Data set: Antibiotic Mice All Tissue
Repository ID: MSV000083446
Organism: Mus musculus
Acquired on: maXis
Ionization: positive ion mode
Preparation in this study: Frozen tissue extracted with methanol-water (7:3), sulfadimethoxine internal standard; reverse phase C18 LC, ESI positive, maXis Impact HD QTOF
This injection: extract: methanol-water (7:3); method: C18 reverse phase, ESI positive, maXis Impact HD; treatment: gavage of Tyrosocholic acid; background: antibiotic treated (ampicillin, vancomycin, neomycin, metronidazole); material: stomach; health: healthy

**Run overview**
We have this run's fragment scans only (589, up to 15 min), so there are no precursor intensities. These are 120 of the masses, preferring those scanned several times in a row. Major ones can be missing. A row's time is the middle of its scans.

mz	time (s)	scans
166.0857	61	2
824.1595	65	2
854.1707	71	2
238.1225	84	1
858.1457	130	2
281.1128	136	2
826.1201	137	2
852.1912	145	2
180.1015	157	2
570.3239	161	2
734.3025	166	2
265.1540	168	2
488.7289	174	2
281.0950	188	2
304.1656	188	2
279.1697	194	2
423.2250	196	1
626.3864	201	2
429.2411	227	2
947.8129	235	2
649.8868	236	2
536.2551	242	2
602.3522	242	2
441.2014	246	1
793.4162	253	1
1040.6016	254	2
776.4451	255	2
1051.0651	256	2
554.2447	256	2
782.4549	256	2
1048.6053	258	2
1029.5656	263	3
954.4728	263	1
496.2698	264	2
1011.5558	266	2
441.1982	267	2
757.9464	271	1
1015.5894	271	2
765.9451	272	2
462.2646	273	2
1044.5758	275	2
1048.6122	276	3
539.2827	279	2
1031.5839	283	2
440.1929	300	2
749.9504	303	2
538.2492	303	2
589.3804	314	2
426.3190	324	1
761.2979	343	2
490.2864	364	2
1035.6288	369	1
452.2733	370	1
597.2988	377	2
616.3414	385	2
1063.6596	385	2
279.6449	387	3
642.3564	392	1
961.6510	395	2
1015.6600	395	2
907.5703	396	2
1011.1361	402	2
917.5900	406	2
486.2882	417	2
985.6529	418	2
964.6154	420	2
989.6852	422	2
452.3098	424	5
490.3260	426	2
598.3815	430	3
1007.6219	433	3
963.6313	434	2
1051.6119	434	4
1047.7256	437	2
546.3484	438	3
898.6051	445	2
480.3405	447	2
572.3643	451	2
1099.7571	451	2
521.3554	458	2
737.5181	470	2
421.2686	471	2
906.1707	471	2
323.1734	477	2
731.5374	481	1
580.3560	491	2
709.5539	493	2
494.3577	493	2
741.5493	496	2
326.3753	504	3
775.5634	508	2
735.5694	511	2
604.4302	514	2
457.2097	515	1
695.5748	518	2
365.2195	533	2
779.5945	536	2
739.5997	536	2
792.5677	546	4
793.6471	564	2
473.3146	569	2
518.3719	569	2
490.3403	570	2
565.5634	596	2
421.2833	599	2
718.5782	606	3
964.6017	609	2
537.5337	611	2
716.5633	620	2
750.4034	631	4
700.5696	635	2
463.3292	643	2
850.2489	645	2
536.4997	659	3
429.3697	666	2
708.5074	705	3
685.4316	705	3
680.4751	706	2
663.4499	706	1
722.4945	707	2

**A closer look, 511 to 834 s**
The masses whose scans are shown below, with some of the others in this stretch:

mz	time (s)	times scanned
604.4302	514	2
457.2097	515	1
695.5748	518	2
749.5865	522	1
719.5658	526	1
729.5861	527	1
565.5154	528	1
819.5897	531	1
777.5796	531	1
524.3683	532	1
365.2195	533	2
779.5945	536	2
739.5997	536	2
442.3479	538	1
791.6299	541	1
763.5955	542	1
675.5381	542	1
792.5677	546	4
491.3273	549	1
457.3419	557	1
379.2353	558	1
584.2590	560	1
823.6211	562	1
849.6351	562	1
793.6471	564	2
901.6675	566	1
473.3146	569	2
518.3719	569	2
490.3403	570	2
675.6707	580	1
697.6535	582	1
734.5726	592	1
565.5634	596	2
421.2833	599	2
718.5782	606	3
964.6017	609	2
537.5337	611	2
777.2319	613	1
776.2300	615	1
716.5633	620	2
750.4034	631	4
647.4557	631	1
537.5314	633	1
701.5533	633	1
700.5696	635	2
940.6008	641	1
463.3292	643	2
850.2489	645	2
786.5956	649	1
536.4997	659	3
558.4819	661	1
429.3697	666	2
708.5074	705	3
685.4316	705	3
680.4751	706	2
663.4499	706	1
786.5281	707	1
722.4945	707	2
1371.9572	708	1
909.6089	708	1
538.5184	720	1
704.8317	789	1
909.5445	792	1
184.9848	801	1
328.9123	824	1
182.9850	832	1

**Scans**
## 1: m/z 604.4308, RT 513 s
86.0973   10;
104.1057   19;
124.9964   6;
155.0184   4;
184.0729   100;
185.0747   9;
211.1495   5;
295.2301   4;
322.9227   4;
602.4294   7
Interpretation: LPC 24:2, C32H62NO7P, [M+H]+; lysophosphatidylcholine by its class-specific fragments.
Fragment ions:
  104.1057 C5H14NO+
  184.0729 C5H15NO4P+

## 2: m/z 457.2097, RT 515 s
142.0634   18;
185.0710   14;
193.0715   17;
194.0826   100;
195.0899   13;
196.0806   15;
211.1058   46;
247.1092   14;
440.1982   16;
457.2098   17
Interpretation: [M+H]+ of C29H24N6; best candidate, uncertain: Sudan Black B, CC1(C)Nc2cccc3c(N=Nc4ccc(N=Nc5ccccc5)c5ccccc45)ccc(c23)N1.
Fragment ions:
  142.0634 C10H8N+
  195.0899 C13H11N2+
  457.2098 C29H25N6+ precursor
Chance of each structure for C29H24N6 [M+H]+:
  Sudan Black B, CC1(C)Nc2cccc3c(N=Nc4ccc(N=Nc5ccccc5)c5ccccc45)ccc(c23)N1 (58%)
  CC1(C)Nc2cccc3c(N=Nc4c(N=Nc5ccccc5)ccc5ccccc45)ccc(c23)N1 (12%)
  CC1(C)Nc2cccc3ccc(N=Nc4ccc(N=Nc5ccccc5)c5ccccc45)c(c23)N1 (11%)
  none of these (19%)

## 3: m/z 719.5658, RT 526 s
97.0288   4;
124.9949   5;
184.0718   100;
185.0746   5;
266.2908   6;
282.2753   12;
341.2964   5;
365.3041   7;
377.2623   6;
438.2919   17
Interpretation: Tentative composition C39H80N2O7P+.
Fragment ions:
  184.0718 C5H15NO4P+

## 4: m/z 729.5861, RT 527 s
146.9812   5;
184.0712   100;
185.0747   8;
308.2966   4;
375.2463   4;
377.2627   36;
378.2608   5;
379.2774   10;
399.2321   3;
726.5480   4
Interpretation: Lipid SM 36:2;O2 (C41H81N2O6P, [M+H]+); chains and positions are not fixed.
Fragment ions:
  184.0712 C5H15NO4P+

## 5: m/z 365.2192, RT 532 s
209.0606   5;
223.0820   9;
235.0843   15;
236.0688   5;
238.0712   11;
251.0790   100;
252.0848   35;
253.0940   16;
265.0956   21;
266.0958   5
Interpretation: Tentatively 1-(methylamino)-4-(octylamino)anthracene-9,10-dione, CCCCCCCCNc1ccc(NC)c2c1C(=O)c1ccccc1C2=O or a related isomer (C23H28N2O2, [M+H]+).
Fragment ions:
  235.0843 C15H11N2O+ (loss of C8H18O)
  236.0688 C15H10NO2+ (loss of C8H19N)
  251.0790 C15H11N2O2+ (loss of C8H18)
  253.0940 C15H13N2O2+ (loss of C8H16)
  265.0956 C16H13N2O2+ (loss of C7H16)
Chance of each structure for C23H28N2O2 [M+H]+:
  1-(methylamino)-4-(octylamino)anthracene-9,10-dione, CCCCCCCCNc1ccc(NC)c2c1C(=O)c1ccccc1C2=O (35%)
  1-(2-ethylhexylamino)-4-(methylamino)anthracene-9,10-dione, CCCCC(CC)CNc1ccc(NC)c2c1C(=O)c1ccccc1C2=O (20%)
  none of these (45%)

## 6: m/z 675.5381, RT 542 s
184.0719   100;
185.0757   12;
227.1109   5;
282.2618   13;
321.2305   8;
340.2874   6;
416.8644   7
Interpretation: Level 3: SM 32:1;O2 | C37H75N2O6P | [M+H]+.
Fragment ions:
  184.0719 C5H15NO4P+

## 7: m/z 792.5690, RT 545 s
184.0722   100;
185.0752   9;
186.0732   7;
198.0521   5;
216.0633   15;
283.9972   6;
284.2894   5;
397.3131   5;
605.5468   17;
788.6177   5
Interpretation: Tentative composition C42H83NO10P+. Class: Glycerophospholipids. This scan alone may not settle the call.
Fragment ions:
  184.0722 C5H15NO4P+
  198.0521 C5H13NO5P+
  605.5468 C39H73O4+ (loss of C3H10NO6P)

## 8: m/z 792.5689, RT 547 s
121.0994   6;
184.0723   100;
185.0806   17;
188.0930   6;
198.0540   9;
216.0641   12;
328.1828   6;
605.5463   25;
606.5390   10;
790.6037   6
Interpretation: Tentative composition C42H83NO10P+. This scan alone may not settle the call.
Fragment ions:
  121.0994 C9H13+
  184.0723 C5H15NO4P+
  185.0806 C9H13O4+
  198.0540 C12H8NO2+
  216.0641 C12H10NO3+
  605.5463 C39H73O4+ (loss of C3H10NO6P)

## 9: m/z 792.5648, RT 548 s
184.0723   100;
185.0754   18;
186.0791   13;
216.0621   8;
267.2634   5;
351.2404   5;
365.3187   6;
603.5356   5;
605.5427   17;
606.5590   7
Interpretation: Tentative composition C42H83NO10P+. This scan alone may not settle the call.
Fragment ions:
  184.0723 C5H15NO4P+
  216.0621 C5H15NO6P+
  603.5356 C39H71O4+
  606.5590 C35H77NO4P+ (loss of C7H6O6)

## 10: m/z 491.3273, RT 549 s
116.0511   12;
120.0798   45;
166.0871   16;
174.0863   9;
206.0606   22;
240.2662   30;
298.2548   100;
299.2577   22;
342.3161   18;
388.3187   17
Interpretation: Ion C28H47N2O3S+, likely [M+H]+ of C28H46N2O3S; structure open.
Fragment ions:
  116.0511 C5H10NS+
  120.0798 C8H10N+
  206.0606 C14H8NO+
  240.2662 C16H34N+
  298.2548 C18H36NS+ (loss of C10H11NO3)
  388.3187 C25H42NO2+ (loss of C3H5NOS)
Chance of each structure for C28H46N2O3S [M+H]+:
  CCCCCCCCCCCCCCCC1NC(C(=O)NC(Cc2ccccc2)C(=O)O)CS1 (in silico) (19%)
  none of these (81%)

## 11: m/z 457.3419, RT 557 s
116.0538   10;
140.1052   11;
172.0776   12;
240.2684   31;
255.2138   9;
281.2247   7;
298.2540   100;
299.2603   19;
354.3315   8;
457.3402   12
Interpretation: Ion C25H49N2O3S+, likely [M+H]+ of C25H48N2O3S; structure open.
Fragment ions:
  140.1052 C8H14NO+
  172.0776 C8H14NOS+
  240.2684 C16H34N+
  255.2138 C16H31S+
  298.2540 C18H36NS+ (loss of C7H13NO3)
  457.3402 C25H49N2O3S+ precursor

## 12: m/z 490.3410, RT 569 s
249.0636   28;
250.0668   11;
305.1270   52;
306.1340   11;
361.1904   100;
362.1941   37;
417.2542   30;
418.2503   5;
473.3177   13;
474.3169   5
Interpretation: The ion is C29H49NO3P+. Another ion of the same compound would help confirm this.
Fragment ions:
  305.1270 C17H22O3P+ (loss of C12H27N)
  361.1904 C21H30O3P+ (loss of C8H19N)
  417.2542 C25H38O3P+ (loss of C4H11N)
  418.2503 C24H37NO3P+ (loss of C5H12)
  473.3177 C29H46O3P+ (loss of NH3)

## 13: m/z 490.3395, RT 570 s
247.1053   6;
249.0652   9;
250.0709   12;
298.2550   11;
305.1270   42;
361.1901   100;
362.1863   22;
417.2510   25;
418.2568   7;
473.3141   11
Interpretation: Tentative composition C29H49NO3P+.
Fragment ions:
  249.0652 C13H14O3P+
  305.1270 C17H22O3P+ (loss of C12H27N)
  361.1901 C21H30O3P+ (loss of C8H19N)
  362.1863 C20H29NO3P+ (loss of C9H20)
  417.2510 C25H38O3P+ (loss of C4H11N)
  473.3141 C29H46O3P+ (loss of NH3)

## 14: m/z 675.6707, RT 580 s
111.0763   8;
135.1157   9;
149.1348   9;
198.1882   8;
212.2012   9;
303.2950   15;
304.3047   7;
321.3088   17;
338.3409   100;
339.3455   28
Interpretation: The ion is C44H87N2O2+.
Fragment ions:
  135.1157 C10H15+
  212.2012 C13H26NO+
  338.3409 C22H44NO+

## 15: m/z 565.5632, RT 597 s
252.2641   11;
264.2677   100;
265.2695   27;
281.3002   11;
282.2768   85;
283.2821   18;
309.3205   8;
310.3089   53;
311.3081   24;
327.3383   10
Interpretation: Tentatively N-[2-(hexadecanoylamino)ethyl]octadecanamide, CCCCCCCCCCCCCCCCCC(=O)NCCNC(=O)CCCCCCCCCCCCCCC or a related isomer (C36H72N2O2, [M+H]+). This scan alone may not settle the call.
Fragment ions:
  264.2677 C18H34N+
  282.2768 C18H36NO+
  310.3089 C20H40NO+

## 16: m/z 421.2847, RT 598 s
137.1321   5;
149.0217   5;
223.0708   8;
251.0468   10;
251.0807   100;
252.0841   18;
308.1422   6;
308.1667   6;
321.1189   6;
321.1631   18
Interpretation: Ion C27H37N2O2+, likely [M+H]+ of C27H36N2O2; structure open. This scan alone may not settle the call.
Fragment ions:
  137.1321 C10H17+
  251.0807 C15H11N2O2+ (loss of C12H26)
Chance of each structure for C27H36N2O2 [M+H]+:
  1-(2-ethylhexylamino)-4-(pentylamino)anthracene-9,10-dione, CCCCCNc1ccc(NCC(CC)CCCC)c2c1C(=O)c1ccccc1C2=O (9%)
  CCCCCCCCNc1ccc(NCCCCC)c2c1C(=O)c1ccccc1C2=O (in silico) (8%)
  CCCCC(CC)CNc1ccc(NCCC(C)C)c2c1C(=O)c1ccccc1C2=O (8%)
  none of these (75%)

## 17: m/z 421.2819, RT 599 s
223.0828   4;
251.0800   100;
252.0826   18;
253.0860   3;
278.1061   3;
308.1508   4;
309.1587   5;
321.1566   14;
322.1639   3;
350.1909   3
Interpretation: Ion C27H37N2O2+, likely [M+H]+ of C27H36N2O2; structure open.
Fragment ions:
  251.0800 C15H11N2O2+ (loss of C12H26)
  309.1587 C19H21N2O2+ (loss of C8H16)
  321.1566 C20H21N2O2+ (loss of C7H16)
Chance of each structure for C27H36N2O2 [M+H]+:
  1-(2-ethylhexylamino)-4-(pentylamino)anthracene-9,10-dione, CCCCCNc1ccc(NCC(CC)CCCC)c2c1C(=O)c1ccccc1C2=O (10%)
  CCCCCCCCNc1ccc(NCCCCC)c2c1C(=O)c1ccccc1C2=O (in silico) (9%)
  CCCCC(CC)CNc1ccc(NCCC(C)C)c2c1C(=O)c1ccccc1C2=O (9%)
  none of these (72%)

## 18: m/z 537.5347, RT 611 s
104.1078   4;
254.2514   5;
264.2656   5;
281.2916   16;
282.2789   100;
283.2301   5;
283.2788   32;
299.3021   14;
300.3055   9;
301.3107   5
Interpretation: Tentatively N-[2-(hexadecanoylamino)ethyl]hexadecanamide, CCCCCCCCCCCCCCCC(=O)NCCNC(=O)CCCCCCCCCCCCCCC or a related isomer (C34H68N2O2, [M+H]+). Class: Fatty Acyls.
Fragment ions:
  264.2656 C18H34N+
  281.2916 C18H37N2+
  282.2789 C18H36NO+
  299.3021 C18H39N2O+
  301.3107 C19H41O2+

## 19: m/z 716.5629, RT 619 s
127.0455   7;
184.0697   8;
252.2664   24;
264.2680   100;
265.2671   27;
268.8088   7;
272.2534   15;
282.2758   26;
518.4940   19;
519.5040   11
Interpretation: Probably HexCer 34:1;O3, C40H77NO9, as [M+H]+. This scan alone may not settle the call.
Fragment ions:
  252.2664 C17H34N+
  264.2680 C18H34N+
  282.2758 C18H36NO+
  518.4940 C34H64NO2+ (loss of C6H14O7)

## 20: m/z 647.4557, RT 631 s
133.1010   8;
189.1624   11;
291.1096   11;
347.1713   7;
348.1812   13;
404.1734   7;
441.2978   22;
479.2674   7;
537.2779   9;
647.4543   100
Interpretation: The ion is C42H64O3P+. This scan alone may not settle the call.

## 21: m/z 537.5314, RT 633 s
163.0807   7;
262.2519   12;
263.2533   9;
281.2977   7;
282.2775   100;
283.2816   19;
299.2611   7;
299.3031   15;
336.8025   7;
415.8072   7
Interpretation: Tentatively N-[2-(hexadecanoylamino)ethyl]hexadecanamide, CCCCCCCCCCCCCCCC(=O)NCCNC(=O)CCCCCCCCCCCCCCC or a related isomer (C34H68N2O2, [M+H]+). Class: Fatty Acyls.
Fragment ions:
  262.2519 C18H32N+
  282.2775 C18H36NO+
  299.3031 C18H39N2O+

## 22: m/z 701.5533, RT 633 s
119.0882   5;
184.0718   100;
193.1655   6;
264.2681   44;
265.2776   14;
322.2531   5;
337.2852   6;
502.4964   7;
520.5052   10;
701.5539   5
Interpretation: Level 3: SM 34:2;O2 | C39H77N2O6P | [M+H]+.
Fragment ions:
  184.0718 C5H15NO4P+
  264.2681 C18H34N+
  322.2531 C23H32N+
  502.4964 C34H64NO+ (loss of C5H14NO5P)
  520.5052 C34H66NO2+ (loss of C5H12NO4P)
  701.5539 C39H78N2O6P+ precursor

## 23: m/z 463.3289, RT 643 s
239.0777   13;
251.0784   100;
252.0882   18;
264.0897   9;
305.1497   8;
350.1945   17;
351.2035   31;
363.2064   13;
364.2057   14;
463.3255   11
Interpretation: Tentatively 1,4-bis(octylamino)anthracene-9,10-dione, CCCCCCCCNc1ccc(NCCCCCCCC)c2c1C(=O)c1ccccc1C2=O or a related isomer (C30H42N2O2, [M+H]+).
Fragment ions:
  251.0784 C15H11N2O2+
  305.1497 C21H21O2+ (loss of C9H22N2)
  351.2035 C22H27N2O2+ (loss of C8H16)
  363.2064 C23H27N2O2+ (loss of C7H16)
  463.3255 C30H43N2O2+ precursor
Chance of each structure for C30H42N2O2 [M+H]+:
  1,4-bis(octylamino)anthracene-9,10-dione, CCCCCCCCNc1ccc(NCCCCCCCC)c2c1C(=O)c1ccccc1C2=O (26%)
  1,4-bis(2-ethylhexylamino)anthracene-9,10-dione, CCCCC(CC)CNc1ccc(NCC(CC)CCCC)c2c1C(=O)c1ccccc1C2=O (26%)
  none of these (48%)

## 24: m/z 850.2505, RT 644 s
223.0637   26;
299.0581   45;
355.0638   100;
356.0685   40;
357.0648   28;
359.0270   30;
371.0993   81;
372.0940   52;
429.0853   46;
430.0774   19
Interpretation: Likely siloxane background ion.

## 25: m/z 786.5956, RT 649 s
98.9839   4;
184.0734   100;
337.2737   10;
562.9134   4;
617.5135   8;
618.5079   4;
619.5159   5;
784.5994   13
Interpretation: PC 36:2, C44H84NO8P, [M+H]+; phosphatidylcholine by its class-specific fragments.
Fragment ions:
  337.2737 C21H37O3+
  618.5079 C38H68NO5+

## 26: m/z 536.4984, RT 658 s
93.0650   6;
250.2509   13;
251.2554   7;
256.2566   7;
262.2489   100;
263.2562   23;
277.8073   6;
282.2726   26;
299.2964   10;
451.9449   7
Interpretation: Tentative composition C34H66NO3+. Another ion of the same compound would help confirm this. Some main peaks are unassigned, so the spectrum may be mixed.

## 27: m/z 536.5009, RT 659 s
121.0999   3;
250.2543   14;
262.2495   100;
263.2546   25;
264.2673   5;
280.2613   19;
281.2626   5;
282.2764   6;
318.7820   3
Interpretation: Tentatively the lipid Cer 34:2;O2 (C34H65NO3, [M+H]+).
Fragment ions:
  262.2495 C18H32N+
  264.2673 C18H34N+
  280.2613 C18H34NO+
  282.2764 C18H36NO+

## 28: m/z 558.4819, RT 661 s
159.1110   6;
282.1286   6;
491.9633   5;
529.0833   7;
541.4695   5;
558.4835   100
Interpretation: Elutes with scan 27, and the two masses fit one molecule, C34H65NO3, as [M+H]+ there and [M+Na]+ here. The ion is then C34H65NNaO3+.

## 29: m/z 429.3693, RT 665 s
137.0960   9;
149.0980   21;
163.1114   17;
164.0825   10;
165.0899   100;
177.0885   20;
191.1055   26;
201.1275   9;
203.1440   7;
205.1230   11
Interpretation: The ion is C29H49O2+. This scan alone may not settle the call.
Fragment ions:
  137.0960 C9H13O+
  163.1114 C11H15O+
  165.0899 C10H13O2+
  191.1055 C12H15O2+
  201.1275 C14H17O+

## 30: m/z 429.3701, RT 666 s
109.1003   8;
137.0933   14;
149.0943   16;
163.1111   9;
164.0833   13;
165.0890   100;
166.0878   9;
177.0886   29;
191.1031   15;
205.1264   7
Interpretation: The ion is C29H49O2+.
Fragment ions:
  109.1003 C8H13+
  149.0943 C10H13O+
  163.1111 C11H15O+
  165.0890 C10H13O2+

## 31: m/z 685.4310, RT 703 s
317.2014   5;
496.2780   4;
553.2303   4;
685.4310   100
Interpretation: The ion is C42H63NaO4P+. Another ion of the same compound would help confirm this.

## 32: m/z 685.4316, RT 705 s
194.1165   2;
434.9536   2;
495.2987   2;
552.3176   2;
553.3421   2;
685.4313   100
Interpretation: The ion is C42H63NaO4P+. Another ion of the same compound would help confirm this.

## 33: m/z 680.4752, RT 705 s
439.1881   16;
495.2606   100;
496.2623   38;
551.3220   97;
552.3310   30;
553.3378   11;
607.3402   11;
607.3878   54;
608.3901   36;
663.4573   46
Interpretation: Tentative composition C42H67NO4P+. Class: Organic phosphoric acids and derivatives.
Fragment ions:
  495.2606 C30H40O4P+ (loss of C12H27N)
  551.3220 C34H48O4P+ (loss of C8H19N)
  553.3378 C34H50O4P+ (loss of C8H17N)
  607.3878 C38H56O4P+ (loss of C4H11N)

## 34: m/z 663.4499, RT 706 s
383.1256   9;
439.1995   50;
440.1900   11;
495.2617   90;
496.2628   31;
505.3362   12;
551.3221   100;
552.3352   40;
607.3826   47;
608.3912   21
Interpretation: The ion is C42H64O4P+.
Fragment ions:
  439.1995 C26H32O4P+
  495.2617 C30H40O4P+ (loss of C12H24)
  551.3221 C34H48O4P+ (loss of C8H16)

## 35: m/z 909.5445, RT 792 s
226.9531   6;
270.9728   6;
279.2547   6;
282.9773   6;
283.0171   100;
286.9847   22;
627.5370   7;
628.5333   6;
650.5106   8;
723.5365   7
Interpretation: Tentatively the lipid PI 38:4 (C47H83O13P, [M+Na]+).
Fragment ions:
  283.0171 C6H13NaO9P+
  627.5370 C36H77NaO4P+

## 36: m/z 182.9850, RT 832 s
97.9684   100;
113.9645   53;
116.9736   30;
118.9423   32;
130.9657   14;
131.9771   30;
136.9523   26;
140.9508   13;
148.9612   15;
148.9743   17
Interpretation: Likely inorganic or metal-containing ion.

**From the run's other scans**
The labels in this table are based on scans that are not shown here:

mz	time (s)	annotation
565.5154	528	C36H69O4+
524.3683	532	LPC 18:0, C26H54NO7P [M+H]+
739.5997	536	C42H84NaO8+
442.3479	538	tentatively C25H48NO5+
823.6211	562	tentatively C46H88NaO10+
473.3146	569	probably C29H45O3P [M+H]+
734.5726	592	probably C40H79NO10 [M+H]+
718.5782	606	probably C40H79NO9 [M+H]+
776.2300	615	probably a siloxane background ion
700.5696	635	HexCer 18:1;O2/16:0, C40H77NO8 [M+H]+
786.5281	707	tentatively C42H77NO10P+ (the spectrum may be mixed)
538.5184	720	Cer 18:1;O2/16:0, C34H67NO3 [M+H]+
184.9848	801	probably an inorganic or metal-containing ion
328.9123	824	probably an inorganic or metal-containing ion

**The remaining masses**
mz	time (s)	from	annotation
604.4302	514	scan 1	LPC 24:2, C32H62NO7P [M+H]+
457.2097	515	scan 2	tentatively Sudan Black B, C29H24N6 [M+H]+, usually a lab contaminant
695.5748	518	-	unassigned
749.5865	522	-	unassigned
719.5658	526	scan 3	tentatively C39H80N2O7P+
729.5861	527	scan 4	SM 36:2;O2, C41H81N2O6P [M+H]+
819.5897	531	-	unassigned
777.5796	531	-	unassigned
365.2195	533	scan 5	tentatively 1-(methylamino)-4-(octylamino)anthracene-9,10-dione or an isomer, C23H28N2O2 [M+H]+, usually a lab contaminant
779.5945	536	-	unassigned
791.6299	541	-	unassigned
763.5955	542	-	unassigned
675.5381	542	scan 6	SM 32:1;O2, C37H75N2O6P [M+H]+
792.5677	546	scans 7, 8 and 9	tentatively C42H83NO10P+
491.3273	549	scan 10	probably C28H46N2O3S [M+H]+
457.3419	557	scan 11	probably C25H48N2O3S [M+H]+
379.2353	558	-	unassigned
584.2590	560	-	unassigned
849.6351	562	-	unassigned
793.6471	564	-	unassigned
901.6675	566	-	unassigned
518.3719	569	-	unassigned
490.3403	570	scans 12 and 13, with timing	probably [M+NH4]+ of the molecule that gives 473.3146 (C29H45O3P)
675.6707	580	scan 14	C44H87N2O2+
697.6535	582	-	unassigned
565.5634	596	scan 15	tentatively N-[2-(hexadecanoylamino)ethyl]octadecanamide or an isomer, C36H72N2O2 [M+H]+, usually a lab contaminant
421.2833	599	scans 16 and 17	probably C27H36N2O2 [M+H]+
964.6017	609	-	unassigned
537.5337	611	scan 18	tentatively N-[2-(hexadecanoylamino)ethyl]hexadecanamide or an isomer, C34H68N2O2 [M+H]+, usually a lab contaminant
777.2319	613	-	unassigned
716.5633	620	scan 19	likely HexCer 34:1;O3, C40H77NO9 [M+H]+
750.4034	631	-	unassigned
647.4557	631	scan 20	probably C42H64O3P+
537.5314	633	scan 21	tentatively N-[2-(hexadecanoylamino)ethyl]hexadecanamide or an isomer, C34H68N2O2 [M+H]+, usually a lab contaminant
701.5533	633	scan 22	SM 34:2;O2, C39H77N2O6P [M+H]+
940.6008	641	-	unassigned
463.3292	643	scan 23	tentatively 1,4-bis(octylamino)anthracene-9,10-dione or an isomer, C30H42N2O2 [M+H]+, usually a lab contaminant
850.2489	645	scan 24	probably a siloxane background ion
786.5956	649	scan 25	PC 36:2, C44H84NO8P [M+H]+
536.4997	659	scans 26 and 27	tentatively Cer 34:2;O2, C34H65NO3 [M+H]+
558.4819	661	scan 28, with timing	probably [M+Na]+ of the molecule that gives 536.4997 (tentatively Cer 34:2;O2)
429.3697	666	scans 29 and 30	probably C29H49O2+
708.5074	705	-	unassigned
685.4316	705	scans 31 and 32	probably C42H63NaO4P+
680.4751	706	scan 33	tentatively C42H67NO4P+
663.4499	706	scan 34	C42H64O4P+
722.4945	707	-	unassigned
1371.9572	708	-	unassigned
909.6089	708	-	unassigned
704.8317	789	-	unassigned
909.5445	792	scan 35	tentatively PI 38:4, C47H83O13P [M+Na]+
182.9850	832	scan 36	probably an inorganic or metal-containing ion

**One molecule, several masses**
- At 569 s, 2 masses probably come from one molecule, C29H45O3P: 473.3146 [M+H]+ and 490.3403 [M+NH4]+.
- At 659 s, 2 masses probably come from one molecule, tentatively Cer 34:2;O2 (C34H65NO3): 536.4997 [M+H]+ and 558.4819 [M+Na]+.